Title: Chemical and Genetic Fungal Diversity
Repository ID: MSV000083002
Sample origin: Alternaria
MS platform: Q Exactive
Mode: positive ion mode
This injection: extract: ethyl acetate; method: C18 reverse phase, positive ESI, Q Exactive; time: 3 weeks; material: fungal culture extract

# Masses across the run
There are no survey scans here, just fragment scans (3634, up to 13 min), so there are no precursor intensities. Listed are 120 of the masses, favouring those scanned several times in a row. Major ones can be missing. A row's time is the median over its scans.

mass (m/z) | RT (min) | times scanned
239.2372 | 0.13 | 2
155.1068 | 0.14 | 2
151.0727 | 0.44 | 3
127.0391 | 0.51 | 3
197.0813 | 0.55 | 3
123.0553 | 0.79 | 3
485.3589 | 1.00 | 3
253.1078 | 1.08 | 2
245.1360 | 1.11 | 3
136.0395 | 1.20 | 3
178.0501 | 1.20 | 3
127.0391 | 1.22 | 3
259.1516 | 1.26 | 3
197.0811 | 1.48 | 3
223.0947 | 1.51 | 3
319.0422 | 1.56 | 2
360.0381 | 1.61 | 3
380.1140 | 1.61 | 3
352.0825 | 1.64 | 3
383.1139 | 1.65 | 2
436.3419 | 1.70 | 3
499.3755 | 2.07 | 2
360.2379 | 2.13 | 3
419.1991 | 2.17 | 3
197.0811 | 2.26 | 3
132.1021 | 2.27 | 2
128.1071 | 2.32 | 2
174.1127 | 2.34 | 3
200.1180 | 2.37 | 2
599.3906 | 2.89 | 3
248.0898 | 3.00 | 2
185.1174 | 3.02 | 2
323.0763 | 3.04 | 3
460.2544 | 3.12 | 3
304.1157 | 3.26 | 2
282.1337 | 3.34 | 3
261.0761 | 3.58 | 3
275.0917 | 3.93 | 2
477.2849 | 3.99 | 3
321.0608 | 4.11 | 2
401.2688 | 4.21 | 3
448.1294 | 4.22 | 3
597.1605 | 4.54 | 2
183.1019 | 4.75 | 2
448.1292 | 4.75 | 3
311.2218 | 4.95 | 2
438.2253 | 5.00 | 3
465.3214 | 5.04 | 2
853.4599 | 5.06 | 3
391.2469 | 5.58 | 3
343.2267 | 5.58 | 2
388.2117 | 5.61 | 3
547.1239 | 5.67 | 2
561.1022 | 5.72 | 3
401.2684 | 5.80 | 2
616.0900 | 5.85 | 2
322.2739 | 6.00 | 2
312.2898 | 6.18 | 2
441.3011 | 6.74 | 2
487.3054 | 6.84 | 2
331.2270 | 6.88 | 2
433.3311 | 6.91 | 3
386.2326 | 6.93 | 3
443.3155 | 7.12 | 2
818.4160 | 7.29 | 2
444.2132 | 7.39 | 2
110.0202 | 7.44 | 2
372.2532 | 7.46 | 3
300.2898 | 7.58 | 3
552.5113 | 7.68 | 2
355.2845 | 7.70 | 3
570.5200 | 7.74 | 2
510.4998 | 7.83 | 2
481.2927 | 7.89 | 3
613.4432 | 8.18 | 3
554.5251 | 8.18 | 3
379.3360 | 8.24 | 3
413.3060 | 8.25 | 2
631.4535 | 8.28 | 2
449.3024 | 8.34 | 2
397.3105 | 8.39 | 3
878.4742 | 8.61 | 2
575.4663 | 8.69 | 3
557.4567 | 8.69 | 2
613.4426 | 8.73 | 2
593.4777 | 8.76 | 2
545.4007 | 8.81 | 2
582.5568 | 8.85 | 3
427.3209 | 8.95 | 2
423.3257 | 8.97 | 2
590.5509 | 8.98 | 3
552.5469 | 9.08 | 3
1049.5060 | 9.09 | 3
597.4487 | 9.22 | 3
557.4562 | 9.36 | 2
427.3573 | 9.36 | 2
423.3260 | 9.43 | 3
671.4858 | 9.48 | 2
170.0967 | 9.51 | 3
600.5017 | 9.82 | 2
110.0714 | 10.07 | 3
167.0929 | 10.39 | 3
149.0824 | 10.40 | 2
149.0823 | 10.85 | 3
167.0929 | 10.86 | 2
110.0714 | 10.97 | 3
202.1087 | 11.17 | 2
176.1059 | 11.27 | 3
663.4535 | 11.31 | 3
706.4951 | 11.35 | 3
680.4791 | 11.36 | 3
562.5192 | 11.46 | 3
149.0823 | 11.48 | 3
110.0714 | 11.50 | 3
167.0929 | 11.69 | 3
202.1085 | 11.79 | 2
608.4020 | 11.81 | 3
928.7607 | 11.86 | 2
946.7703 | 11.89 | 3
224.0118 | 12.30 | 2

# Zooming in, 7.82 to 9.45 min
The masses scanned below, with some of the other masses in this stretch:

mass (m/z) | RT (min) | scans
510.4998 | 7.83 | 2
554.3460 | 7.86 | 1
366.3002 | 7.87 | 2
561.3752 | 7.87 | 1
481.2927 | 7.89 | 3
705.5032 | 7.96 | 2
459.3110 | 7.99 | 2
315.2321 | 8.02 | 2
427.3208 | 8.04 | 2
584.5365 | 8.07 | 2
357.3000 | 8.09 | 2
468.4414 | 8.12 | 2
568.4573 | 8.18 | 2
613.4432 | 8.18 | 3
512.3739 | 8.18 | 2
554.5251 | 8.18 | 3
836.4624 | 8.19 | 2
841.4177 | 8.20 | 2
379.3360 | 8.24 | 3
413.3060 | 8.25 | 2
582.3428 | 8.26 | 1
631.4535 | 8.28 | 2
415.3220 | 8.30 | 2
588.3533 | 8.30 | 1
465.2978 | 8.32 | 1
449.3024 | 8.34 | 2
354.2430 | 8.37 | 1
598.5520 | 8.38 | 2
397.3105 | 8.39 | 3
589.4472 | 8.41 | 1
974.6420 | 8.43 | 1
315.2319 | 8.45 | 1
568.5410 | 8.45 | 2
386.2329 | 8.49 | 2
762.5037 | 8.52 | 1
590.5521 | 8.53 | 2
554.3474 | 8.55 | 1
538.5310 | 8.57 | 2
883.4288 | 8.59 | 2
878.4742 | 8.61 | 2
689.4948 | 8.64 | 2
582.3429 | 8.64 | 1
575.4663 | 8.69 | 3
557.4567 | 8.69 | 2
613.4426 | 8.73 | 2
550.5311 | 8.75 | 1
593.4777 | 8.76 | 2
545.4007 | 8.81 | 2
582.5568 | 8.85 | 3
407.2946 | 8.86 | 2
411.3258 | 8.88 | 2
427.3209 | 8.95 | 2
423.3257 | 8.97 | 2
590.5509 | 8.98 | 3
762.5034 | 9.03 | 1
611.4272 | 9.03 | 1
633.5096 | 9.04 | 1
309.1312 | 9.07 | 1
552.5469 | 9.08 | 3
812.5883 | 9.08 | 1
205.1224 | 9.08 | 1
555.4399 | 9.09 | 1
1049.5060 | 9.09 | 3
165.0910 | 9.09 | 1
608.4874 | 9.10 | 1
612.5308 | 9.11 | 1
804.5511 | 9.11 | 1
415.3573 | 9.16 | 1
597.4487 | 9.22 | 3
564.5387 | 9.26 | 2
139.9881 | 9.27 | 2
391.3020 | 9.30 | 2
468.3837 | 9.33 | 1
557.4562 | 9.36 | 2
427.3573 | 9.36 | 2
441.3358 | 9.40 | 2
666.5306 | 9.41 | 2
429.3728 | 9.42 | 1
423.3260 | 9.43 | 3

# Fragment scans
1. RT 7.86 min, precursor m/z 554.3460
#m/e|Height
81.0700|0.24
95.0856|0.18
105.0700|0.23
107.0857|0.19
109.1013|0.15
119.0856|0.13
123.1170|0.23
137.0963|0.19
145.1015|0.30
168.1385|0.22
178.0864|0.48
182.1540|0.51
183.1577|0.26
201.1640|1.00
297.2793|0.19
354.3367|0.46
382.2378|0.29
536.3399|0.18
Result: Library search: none. Ranked ion formulas (unconfirmed): C26H53NO9P+ 0.47. Fragments with one fitting formula: 168.1385 C10H18NO+, 145.1015 C11H13+, 137.0963 C9H13O+, 123.1170 C9H15+, 119.0856 C9H11+, 109.1013 C8H13+, 107.0857 C8H11+, 105.0700 C8H9+, 95.0856 C7H11+, 81.0700 C6H9+.

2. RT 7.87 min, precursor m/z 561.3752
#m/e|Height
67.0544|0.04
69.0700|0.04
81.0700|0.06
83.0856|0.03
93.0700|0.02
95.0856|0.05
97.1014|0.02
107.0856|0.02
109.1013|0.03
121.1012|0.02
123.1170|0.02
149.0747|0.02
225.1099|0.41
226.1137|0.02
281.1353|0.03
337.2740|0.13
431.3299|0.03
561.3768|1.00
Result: Tentative composition C31H54NaO7+.
Annotated peaks: 67.0544 C5H7+; 69.0700 C5H9+; 81.0700 C6H9+; 83.0856 C6H11+; 93.0700 C7H9+; 95.0856 C7H11+; 97.1014 C7H13+; 107.0856 C8H11+; 109.1013 C8H13+; 123.1170 C9H15+; 225.1099 C10H18NaO4+; 281.1353 C13H22NaO5+; 337.2740 C21H37O3+; 561.3768 C31H54NaO7+ (precursor)

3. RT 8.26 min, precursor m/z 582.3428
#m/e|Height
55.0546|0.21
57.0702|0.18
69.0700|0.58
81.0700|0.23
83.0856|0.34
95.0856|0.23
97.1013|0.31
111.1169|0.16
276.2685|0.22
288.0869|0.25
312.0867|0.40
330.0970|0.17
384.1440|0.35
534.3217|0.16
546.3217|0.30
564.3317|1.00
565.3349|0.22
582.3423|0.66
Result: Tentative composition C34H48NO7+.
Annotated peaks: 55.0546 C4H7+; 57.0702 C4H9+; 69.0700 C5H9+; 81.0700 C6H9+; 83.0856 C6H11+; 95.0856 C7H11+; 97.1013 C7H13+; 111.1169 C8H15+; 276.2685 C19H34N+; 288.0869 C15H14NO5+; 312.0867 C17H14NO5+; 330.0970 C17H16NO6+; 384.1440 C21H22NO6+; 534.3217 C33H44NO5+ loss of CH4O2; 546.3217 C34H44NO5+ loss of 2 H2O; 564.3317 C34H46NO6+ loss of H2O; 582.3423 C34H48NO7+ (precursor)

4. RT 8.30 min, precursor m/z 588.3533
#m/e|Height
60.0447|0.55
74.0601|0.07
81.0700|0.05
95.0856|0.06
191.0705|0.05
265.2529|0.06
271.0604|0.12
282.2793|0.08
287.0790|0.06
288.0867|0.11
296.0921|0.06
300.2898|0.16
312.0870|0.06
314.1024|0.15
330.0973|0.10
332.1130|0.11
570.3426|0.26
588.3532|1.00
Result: Tentative composition C33H50NO8+.
Annotated peaks: 60.0447 C2H6NO+; 74.0601 C3H8NO+; 81.0700 C6H9+; 95.0856 C7H11+; 191.0705 C11H11O3+; 265.2529 C18H33O+; 271.0604 C15H11O5+; 282.2793 C18H36NO+; 287.0790 C15H13NO5+•; 288.0867 C15H14NO5+; 296.0921 C17H14NO4+; 300.2898 C18H38NO2+; 312.0870 C17H14NO5+; 314.1024 C17H16NO5+; 330.0973 C17H16NO6+; 332.1130 C17H18NO6+; 570.3426 C33H48NO7+ loss of H2O; 588.3532 C33H50NO8+ (precursor)

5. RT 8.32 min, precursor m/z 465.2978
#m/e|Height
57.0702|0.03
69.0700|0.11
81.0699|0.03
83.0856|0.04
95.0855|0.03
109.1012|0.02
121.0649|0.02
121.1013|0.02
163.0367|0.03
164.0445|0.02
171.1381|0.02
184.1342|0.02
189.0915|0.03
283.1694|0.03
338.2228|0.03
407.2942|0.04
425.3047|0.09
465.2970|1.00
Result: Likely formula C28H42O4 ([M+Na]+, ion C28H42NaO4+).
Annotated peaks: 57.0702 C4H9+; 69.0700 C5H9+; 81.0699 C6H9+; 83.0856 C6H11+; 95.0855 C7H11+; 109.1012 C8H13+; 121.0649 C8H9O+; 163.0367 C7H8NaO3+; 171.1381 C10H19O2+; 189.0915 C12H13O2+; 283.1694 C19H23O2+; 338.2228 C21H31NaO2+•; 407.2942 C28H39O2+; 425.3047 C28H41O3+ loss of HNaO; 465.2970 C28H42NaO4+ (precursor)

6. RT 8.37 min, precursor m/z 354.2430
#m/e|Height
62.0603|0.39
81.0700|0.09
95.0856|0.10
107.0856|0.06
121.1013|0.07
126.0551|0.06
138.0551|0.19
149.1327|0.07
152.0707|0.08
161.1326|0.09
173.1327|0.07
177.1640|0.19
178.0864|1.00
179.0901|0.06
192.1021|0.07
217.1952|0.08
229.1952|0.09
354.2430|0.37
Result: Composition C23H32NO2+; not identified further.
Annotated peaks: 62.0603 C2H8NO+; 81.0700 C6H9+; 95.0856 C7H11+; 107.0856 C8H11+; 126.0551 C6H8NO2+; 138.0551 C7H8NO2+; 149.1327 C11H17+; 152.0707 C8H10NO2+; 161.1326 C12H17+; 173.1327 C13H17+; 177.1640 C13H21+; 178.0864 C10H12NO2+; 192.1021 C11H14NO2+; 217.1952 C16H25+; 229.1952 C17H25+; 354.2430 C23H32NO2+ (precursor)

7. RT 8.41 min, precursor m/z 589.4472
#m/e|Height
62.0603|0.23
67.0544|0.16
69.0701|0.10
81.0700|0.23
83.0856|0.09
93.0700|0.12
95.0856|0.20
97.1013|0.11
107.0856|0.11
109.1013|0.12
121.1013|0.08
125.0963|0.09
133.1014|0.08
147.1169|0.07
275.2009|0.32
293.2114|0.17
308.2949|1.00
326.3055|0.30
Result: Composition C36H61O6+; not identified further. A better scan would help confirm this.
Annotated peaks: 67.0544 C5H7+; 69.0701 C5H9+; 81.0700 C6H9+; 83.0856 C6H11+; 93.0700 C7H9+; 95.0856 C7H11+; 97.1013 C7H13+; 107.0856 C8H11+; 109.1013 C8H13+; 125.0963 C8H13O+; 133.1014 C10H13+; 147.1169 C11H15+; 275.2009 C18H27O2+; 293.2114 C18H29O3+

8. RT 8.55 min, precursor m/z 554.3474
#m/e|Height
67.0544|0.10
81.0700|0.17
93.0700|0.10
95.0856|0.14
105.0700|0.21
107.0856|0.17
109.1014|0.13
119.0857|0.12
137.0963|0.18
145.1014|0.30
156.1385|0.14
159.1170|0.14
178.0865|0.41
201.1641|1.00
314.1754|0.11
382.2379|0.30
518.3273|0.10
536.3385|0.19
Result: Level 4: C33H48NO6+.
Annotated peaks: 67.0544 C5H7+; 81.0700 C6H9+; 93.0700 C7H9+; 95.0856 C7H11+; 105.0700 C8H9+; 107.0856 C8H11+; 109.1014 C8H13+; 119.0857 C9H11+; 137.0963 C9H13O+; 145.1014 C11H13+; 156.1385 C9H18NO+; 159.1170 C12H15+; 178.0865 C10H12NO2+; 201.1641 C15H21+; 314.1754 C19H24NO3+; 382.2379 C24H32NO3+; 518.3273 C33H44NO4+ loss of 2 H2O; 536.3385 C33H46NO5+ loss of H2O

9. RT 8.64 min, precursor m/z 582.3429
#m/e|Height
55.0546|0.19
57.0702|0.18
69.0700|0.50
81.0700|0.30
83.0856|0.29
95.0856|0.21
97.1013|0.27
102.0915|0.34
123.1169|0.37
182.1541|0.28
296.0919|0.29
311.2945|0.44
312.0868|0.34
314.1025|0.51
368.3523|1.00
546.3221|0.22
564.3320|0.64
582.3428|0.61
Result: The ion is best explained as C34H48NO7+.
Annotated peaks: 55.0546 C4H7+; 57.0702 C4H9+; 69.0700 C5H9+; 81.0700 C6H9+; 83.0856 C6H11+; 95.0856 C7H11+; 97.1013 C7H13+; 102.0915 C5H12NO+; 123.1169 C9H15+; 182.1541 C11H20NO+; 296.0919 C17H14NO4+; 311.2945 C20H39O2+; 312.0868 C17H14NO5+; 314.1025 C17H16NO5+; 546.3221 C34H44NO5+ loss of 2 H2O; 564.3320 C34H46NO6+ loss of H2O; 582.3428 C34H48NO7+ (precursor)

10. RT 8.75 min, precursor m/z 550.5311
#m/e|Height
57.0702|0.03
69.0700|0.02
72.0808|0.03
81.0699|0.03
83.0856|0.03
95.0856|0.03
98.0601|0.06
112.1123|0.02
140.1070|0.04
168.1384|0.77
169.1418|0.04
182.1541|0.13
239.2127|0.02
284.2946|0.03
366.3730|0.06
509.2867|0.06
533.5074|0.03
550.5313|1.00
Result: Likely formula C34H67N3O2 ([M+H]+, ion C34H68N3O2+).
Annotated peaks: 72.0808 C4H10N+; 83.0856 C6H11+; 98.0601 C5H8NO+; 140.1070 C8H14NO+; 168.1384 C10H18NO+; 182.1541 C11H20NO+; 366.3730 C24H48NO+; 550.5313 C34H68N3O2+ (precursor)

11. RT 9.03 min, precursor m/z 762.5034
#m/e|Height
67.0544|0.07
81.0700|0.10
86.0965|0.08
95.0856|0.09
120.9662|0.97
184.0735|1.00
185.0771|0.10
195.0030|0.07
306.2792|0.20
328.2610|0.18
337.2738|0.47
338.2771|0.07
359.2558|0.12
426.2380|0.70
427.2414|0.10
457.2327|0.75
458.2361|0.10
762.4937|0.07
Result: Tentative composition C41H74NNaO8P+.
Annotated peaks: 67.0544 C5H7+; 81.0700 C6H9+; 86.0965 C5H12N+; 95.0856 C7H11+; 195.0030 C3H9NaO6P+; 306.2792 C20H36NO+; 328.2610 C20H35NNaO+; 337.2738 C21H37O3+; 359.2558 C21H36NaO3+; 426.2380 C20H38NNaO5P+; 457.2327 C21H39NaO7P+

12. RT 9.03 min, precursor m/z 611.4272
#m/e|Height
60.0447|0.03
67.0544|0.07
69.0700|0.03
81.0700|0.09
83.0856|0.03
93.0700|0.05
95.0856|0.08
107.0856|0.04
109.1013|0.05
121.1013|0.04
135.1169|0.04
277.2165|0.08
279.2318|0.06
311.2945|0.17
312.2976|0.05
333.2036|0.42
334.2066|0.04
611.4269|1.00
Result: Tentative composition C36H60NaO6+. Another ion of the same compound would help confirm this.
Annotated peaks: 67.0544 C5H7+; 69.0700 C5H9+; 81.0700 C6H9+; 83.0856 C6H11+; 93.0700 C7H9+; 95.0856 C7H11+; 107.0856 C8H11+; 109.1013 C8H13+; 135.1169 C10H15+; 277.2165 C18H29O2+; 279.2318 C18H31O2+; 311.2945 C20H39O2+; 333.2036 C18H30NaO4+; 611.4269 C36H60NaO6+ (precursor)

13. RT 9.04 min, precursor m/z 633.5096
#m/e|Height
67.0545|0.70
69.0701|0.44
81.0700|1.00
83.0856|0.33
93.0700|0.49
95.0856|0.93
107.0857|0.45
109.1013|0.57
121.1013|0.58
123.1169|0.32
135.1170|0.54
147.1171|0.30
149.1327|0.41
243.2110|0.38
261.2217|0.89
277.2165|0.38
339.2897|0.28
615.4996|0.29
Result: Tentative composition C39H69O6+.
Annotated peaks: 67.0545 C5H7+; 69.0701 C5H9+; 81.0700 C6H9+; 83.0856 C6H11+; 93.0700 C7H9+; 95.0856 C7H11+; 107.0857 C8H11+; 109.1013 C8H13+; 123.1169 C9H15+; 135.1170 C10H15+; 147.1171 C11H15+; 149.1327 C11H17+; 243.2110 C18H27+; 261.2217 C18H29O+; 277.2165 C18H29O2+; 339.2897 C21H39O3+; 615.4996 C39H67O5+ loss of H2O

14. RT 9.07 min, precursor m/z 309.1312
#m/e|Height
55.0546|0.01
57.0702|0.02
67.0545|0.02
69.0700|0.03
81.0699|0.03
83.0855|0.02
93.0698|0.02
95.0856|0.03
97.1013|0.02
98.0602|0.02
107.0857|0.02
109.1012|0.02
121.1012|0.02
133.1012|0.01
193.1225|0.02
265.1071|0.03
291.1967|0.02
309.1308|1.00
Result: Likely formula C14H22O6 ([M+Na]+, ion C14H22NaO6+).
Annotated peaks: 55.0546 C4H7+; 57.0702 C4H9+; 67.0545 C5H7+; 69.0700 C5H9+; 81.0699 C6H9+; 83.0855 C6H11+; 93.0698 C7H9+; 95.0856 C7H11+; 97.1013 C7H13+; 107.0857 C8H11+; 109.1012 C8H13+; 133.1012 C10H13+; 193.1225 C12H17O2+; 309.1308 C14H22NaO6+ (precursor)

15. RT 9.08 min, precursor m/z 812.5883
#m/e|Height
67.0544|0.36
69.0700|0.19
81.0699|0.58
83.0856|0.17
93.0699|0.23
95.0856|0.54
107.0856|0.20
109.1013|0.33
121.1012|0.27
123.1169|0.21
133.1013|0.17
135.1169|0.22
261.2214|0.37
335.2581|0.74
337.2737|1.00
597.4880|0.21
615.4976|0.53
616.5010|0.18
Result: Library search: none. Formula: undetermined. Fragments with one fitting formula: 135.1169 C10H15+, 133.1013 C10H13+, 123.1169 C9H15+, 109.1013 C8H13+, 107.0856 C8H11+, 95.0856 C7H11+, 93.0699 C7H9+, 83.0856 C6H11+, 81.0699 C6H9+, 69.0700 C5H9+, 67.0544 C5H7+.

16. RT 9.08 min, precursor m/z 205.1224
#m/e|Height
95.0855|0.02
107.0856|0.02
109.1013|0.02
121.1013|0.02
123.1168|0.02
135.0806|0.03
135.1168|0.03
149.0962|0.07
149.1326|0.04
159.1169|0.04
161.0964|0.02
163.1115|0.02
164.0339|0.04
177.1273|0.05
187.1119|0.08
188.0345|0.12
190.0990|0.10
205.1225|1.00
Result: Composition C13H17O2+; not identified further.
Annotated peaks: 95.0855 C7H11+; 107.0856 C8H11+ loss of C5H6O2; 109.1013 C8H13+ loss of C5H4O2; 123.1168 C9H15+ loss of C4H2O2; 135.0806 C9H11O+ loss of C4H6O; 135.1168 C10H15+ loss of C3H2O2; 149.0962 C10H13O+ loss of C3H4O; 149.1326 C11H17+ loss of C2O2; 159.1169 C12H15+ loss of CH2O2; 161.0964 C11H13O+ loss of C2H4O; 163.1115 C11H15O+ loss of C2H2O; 177.1273 C12H17O+ loss of CO; 187.1119 C13H15O+ loss of H2O; 190.0990 C12H14O2+•; 205.1225 C13H17O2+ (precursor)
Possible structures for C13H16O2 [M+H]+ (probability): 2,5,7,8-tetramethyl-2H-chromen-6-ol, Cc1c(C)c2c(c(C)c1O)C=CC(C)O2: 26%; none of these: 74%

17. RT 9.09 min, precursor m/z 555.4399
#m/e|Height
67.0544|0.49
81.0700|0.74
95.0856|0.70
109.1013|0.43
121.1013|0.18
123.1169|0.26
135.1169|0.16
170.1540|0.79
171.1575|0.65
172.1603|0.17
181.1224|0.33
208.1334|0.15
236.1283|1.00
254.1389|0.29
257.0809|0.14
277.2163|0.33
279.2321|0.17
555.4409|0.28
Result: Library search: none. Formula: undetermined. Fragments with one fitting formula: 170.1540 C10H20NO+, 135.1169 C10H15+, 123.1169 C9H15+, 109.1013 C8H13+, 95.0856 C7H11+, 81.0700 C6H9+, 67.0544 C5H7+.

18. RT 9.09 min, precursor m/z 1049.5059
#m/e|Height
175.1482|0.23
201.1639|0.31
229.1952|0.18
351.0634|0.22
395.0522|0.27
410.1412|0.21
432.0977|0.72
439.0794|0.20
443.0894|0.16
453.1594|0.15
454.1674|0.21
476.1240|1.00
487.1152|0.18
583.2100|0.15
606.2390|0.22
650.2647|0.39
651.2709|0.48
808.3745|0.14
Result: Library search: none. Formula: undetermined.

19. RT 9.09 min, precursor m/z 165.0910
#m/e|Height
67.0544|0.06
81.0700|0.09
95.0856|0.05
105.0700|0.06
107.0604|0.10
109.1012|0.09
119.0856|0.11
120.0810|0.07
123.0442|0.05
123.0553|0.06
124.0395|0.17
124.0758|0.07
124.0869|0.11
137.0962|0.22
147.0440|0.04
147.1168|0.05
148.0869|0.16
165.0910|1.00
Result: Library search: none. Formula: undetermined. Mass differences fit CO to 137.0962, C3H6 to 123.0442, CH2O2 to 119.0856, C2H4O2 to 105.0700. Fragments with one fitting formula: 148.0869 C8H10N3+, 137.0962 C9H13O+, 124.0869 C6H10N3+, 124.0758 C7H10NO+, 123.0553 C6H7N2O+, 123.0442 C7H7O2+, 120.0810 C8H10N+, 119.0856 C9H11+, 109.1012 C8H13+, 107.0604 C6H7N2+, 105.0700 C8H9+, 95.0856 C7H11+, 81.0700 C6H9+, 67.0544 C5H7+.

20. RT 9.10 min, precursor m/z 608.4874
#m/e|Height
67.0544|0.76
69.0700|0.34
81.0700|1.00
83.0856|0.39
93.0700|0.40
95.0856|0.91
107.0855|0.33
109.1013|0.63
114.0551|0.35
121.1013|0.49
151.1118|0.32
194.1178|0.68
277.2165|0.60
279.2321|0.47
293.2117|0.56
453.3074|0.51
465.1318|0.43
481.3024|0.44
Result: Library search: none. Ranked ion formulas (unconfirmed): C36H66NO6+ 0.32. Fragments with one fitting formula: 151.1118 C10H15O+, 114.0551 C5H8NO2+, 109.1013 C8H13+, 107.0855 C8H11+, 95.0856 C7H11+, 93.0700 C7H9+, 83.0856 C6H11+, 81.0700 C6H9+, 69.0700 C5H9+, 67.0544 C5H7+.

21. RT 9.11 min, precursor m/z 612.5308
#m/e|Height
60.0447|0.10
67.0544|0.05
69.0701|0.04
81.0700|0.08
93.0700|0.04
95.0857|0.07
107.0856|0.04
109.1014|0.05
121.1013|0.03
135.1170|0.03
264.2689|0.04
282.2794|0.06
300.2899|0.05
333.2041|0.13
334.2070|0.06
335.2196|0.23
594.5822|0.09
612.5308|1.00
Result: Likely formula C38H71NO3 ([M+Na]+, ion C38H71NNaO3+). Another ion of the same compound would help confirm this.
Annotated peaks: 60.0447 C2H6NO+; 67.0544 C5H7+; 69.0701 C5H9+; 81.0700 C6H9+; 93.0700 C7H9+; 95.0857 C7H11+; 107.0856 C8H11+; 109.1014 C8H13+; 135.1170 C10H15+; 264.2689 C18H34N+; 282.2794 C18H36NO+; 300.2899 C18H38NO2+; 612.5308 C38H71NNaO3+ (precursor)

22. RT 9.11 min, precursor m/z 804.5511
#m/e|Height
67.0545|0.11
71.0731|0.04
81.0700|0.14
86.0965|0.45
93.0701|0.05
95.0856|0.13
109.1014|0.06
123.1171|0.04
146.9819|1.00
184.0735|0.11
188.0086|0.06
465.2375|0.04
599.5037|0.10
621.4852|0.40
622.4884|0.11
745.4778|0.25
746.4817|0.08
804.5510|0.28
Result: A weak lead: PC 36:4, C44H80NO8P, [M+Na]+.
Annotated peaks: 67.0545 C5H7+; 81.0700 C6H9+; 86.0965 C5H12N+; 93.0701 C7H9+; 95.0856 C7H11+; 109.1014 C8H13+; 146.9819 C2H5NaO4P+; 188.0086 C4H8NNaO4P+; 465.2375 C23H39NaO6P+; 599.5037 C39H67O4+; 745.4778 C41H71NaO8P+ loss of C3H9N; 804.5510 C44H80NNaO8P+ (precursor)

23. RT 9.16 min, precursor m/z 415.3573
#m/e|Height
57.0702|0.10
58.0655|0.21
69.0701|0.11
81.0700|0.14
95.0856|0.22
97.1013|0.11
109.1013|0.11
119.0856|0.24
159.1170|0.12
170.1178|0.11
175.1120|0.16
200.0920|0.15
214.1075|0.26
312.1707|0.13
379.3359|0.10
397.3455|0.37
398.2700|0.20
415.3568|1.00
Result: Composition C28H47O2+; not identified further. Class: Steroids and steroid derivatives.
Annotated peaks: 57.0702 C4H9+; 69.0701 C5H9+; 81.0700 C6H9+; 95.0856 C7H11+; 97.1013 C7H13+; 109.1013 C8H13+; 119.0856 C9H11+; 159.1170 C12H15+; 175.1120 C12H15O+; 379.3359 C28H43+ loss of 2 H2O; 415.3568 C28H47O2+ (precursor)
Possible structures for C28H46O2 [M+H]+ (probability): CC(C)C(C)C(O)CC(C)C1CCC2C3=CC=C4CC(O)CCC4(C)C3CCC21C: 14%; 5alpha-ergosta-7,22-diene-3beta,5-diol, CC(C)C(C)C=CC(C)C1CCC2C3=CCC4(O)CC(O)CCC4(C)C3CCC21C: 7%; C=C(CCC(C)(O)C1CCC2C3=CCC4CC(O)CCC4(C)C3CCC21C)C(C)C: 5%; Ergosta-5,24(28)-diene-3,7-diol, C=C(CCC(C)C1CCC2C3C(O)C=C4CC(O)CCC4(C)C3CCC12C)C(C)C: 4%; none of these: 70%

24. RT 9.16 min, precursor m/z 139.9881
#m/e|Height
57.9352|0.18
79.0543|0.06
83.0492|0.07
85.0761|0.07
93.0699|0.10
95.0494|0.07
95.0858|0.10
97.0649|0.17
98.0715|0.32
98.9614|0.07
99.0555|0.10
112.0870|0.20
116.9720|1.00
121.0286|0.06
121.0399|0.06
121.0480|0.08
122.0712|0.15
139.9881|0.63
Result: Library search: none. Formula: undetermined.

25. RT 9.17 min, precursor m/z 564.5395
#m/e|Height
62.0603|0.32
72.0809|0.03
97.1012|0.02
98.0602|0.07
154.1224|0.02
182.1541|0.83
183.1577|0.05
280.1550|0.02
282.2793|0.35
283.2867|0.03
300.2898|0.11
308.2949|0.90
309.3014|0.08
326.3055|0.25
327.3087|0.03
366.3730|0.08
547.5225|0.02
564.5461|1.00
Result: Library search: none. Formula: undetermined. Fragments with one fitting formula: 98.0602 C5H8NO+, 62.0603 C2H8NO+.

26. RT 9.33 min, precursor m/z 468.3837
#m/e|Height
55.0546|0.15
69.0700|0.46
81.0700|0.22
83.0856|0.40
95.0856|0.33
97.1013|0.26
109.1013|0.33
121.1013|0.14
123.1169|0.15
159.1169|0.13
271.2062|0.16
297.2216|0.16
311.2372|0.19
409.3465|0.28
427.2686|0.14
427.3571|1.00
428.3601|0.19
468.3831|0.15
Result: Composition C31H50NO2+; not identified further. Another ion of the same compound would help confirm this.
Annotated peaks: 55.0546 C4H7+; 69.0700 C5H9+; 81.0700 C6H9+; 83.0856 C6H11+; 95.0856 C7H11+; 97.1013 C7H13+; 109.1013 C8H13+; 123.1169 C9H15+; 159.1169 C12H15+; 271.2062 C19H27O+; 297.2216 C21H29O+; 311.2372 C22H31O+; 409.3465 C29H45O+ loss of C2H5NO; 427.3571 C29H47O2+ loss of C2H3N; 468.3831 C31H50NO2+ (precursor)

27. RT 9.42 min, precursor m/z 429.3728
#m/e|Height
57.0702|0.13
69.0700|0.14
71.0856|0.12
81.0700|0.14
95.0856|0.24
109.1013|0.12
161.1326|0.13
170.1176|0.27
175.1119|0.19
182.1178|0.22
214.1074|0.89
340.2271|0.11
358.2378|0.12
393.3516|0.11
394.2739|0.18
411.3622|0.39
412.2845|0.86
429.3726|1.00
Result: Likely formula C29H48O2 ([M+H]+, ion C29H49O2+).

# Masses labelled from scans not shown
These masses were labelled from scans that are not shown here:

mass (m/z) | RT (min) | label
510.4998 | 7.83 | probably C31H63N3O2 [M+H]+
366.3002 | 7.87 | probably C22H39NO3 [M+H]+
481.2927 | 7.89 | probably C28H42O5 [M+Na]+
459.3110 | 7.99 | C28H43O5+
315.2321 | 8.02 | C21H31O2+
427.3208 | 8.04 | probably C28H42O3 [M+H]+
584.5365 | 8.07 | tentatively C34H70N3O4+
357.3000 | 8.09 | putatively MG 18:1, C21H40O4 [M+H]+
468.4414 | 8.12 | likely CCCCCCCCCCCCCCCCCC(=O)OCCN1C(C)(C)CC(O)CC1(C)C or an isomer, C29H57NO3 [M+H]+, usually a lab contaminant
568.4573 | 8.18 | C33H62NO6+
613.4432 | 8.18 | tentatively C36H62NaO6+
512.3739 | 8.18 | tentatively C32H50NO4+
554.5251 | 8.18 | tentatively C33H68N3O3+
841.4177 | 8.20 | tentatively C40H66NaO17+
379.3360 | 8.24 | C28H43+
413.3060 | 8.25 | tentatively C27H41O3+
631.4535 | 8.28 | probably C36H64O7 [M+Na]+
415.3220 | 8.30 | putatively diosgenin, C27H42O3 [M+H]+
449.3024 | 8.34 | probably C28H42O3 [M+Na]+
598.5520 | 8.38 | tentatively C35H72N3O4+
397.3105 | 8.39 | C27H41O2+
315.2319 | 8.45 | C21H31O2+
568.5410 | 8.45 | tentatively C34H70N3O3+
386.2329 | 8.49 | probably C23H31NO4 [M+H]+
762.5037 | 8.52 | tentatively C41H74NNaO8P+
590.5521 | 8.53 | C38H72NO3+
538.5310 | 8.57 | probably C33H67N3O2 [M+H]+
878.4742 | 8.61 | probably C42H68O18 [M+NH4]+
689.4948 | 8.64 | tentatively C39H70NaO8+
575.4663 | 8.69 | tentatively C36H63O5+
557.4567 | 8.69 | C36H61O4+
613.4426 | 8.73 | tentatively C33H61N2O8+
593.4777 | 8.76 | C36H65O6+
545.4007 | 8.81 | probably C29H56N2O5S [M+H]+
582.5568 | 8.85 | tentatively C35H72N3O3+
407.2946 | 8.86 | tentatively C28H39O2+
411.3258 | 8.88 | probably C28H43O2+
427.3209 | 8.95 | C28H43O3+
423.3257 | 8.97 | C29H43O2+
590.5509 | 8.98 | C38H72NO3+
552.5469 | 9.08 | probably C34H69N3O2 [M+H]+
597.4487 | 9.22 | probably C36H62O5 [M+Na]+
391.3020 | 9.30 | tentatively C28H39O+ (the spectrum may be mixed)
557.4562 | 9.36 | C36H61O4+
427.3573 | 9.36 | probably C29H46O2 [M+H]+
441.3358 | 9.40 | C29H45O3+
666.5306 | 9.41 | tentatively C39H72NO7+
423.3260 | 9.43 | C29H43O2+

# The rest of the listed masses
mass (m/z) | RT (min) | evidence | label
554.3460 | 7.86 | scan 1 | unknown
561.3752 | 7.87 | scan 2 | tentatively C31H54NaO7+
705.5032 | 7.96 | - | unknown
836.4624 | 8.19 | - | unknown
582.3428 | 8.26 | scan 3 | tentatively C34H48NO7+
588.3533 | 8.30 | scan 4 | tentatively C33H50NO8+
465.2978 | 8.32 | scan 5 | probably C28H42O4 [M+Na]+
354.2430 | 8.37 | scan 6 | C23H32NO2+
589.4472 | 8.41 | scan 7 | probably C36H61O6+
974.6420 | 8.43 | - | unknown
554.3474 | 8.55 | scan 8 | C33H48NO6+
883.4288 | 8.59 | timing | probably [M+Na]+ of the molecule that gives 878.4742 (C42H68O18)
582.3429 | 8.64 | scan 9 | C34H48NO7+
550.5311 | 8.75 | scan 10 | probably C34H67N3O2 [M+H]+
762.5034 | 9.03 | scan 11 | tentatively C41H74NNaO8P+
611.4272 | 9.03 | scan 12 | tentatively C36H60NaO6+
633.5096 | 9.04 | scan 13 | tentatively C39H69O6+
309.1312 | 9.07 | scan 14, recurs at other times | probably C14H22O6 [M+Na]+ (perhaps background, or a peak's tail)
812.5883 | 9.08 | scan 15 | unknown
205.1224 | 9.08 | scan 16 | C13H17O2+
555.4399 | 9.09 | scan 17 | unknown
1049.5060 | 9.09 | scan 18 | unknown
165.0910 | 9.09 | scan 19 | unknown
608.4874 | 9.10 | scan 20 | unknown
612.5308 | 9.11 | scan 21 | probably C38H71NO3 [M+Na]+
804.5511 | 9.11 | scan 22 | tentatively PC 36:4, C44H80NO8P [M+Na]+
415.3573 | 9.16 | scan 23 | C28H47O2+
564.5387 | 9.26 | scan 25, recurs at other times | unknown (perhaps background, or a peak's tail)
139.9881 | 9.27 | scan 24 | unknown
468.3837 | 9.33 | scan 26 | probably C31H50NO2+
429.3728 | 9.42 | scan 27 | probably C29H48O2 [M+H]+

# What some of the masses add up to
- At 8.61 min, 2 masses probably come from one molecule, C42H68O18: 878.4742 [M+NH4]+ and 883.4288 [M+Na]+.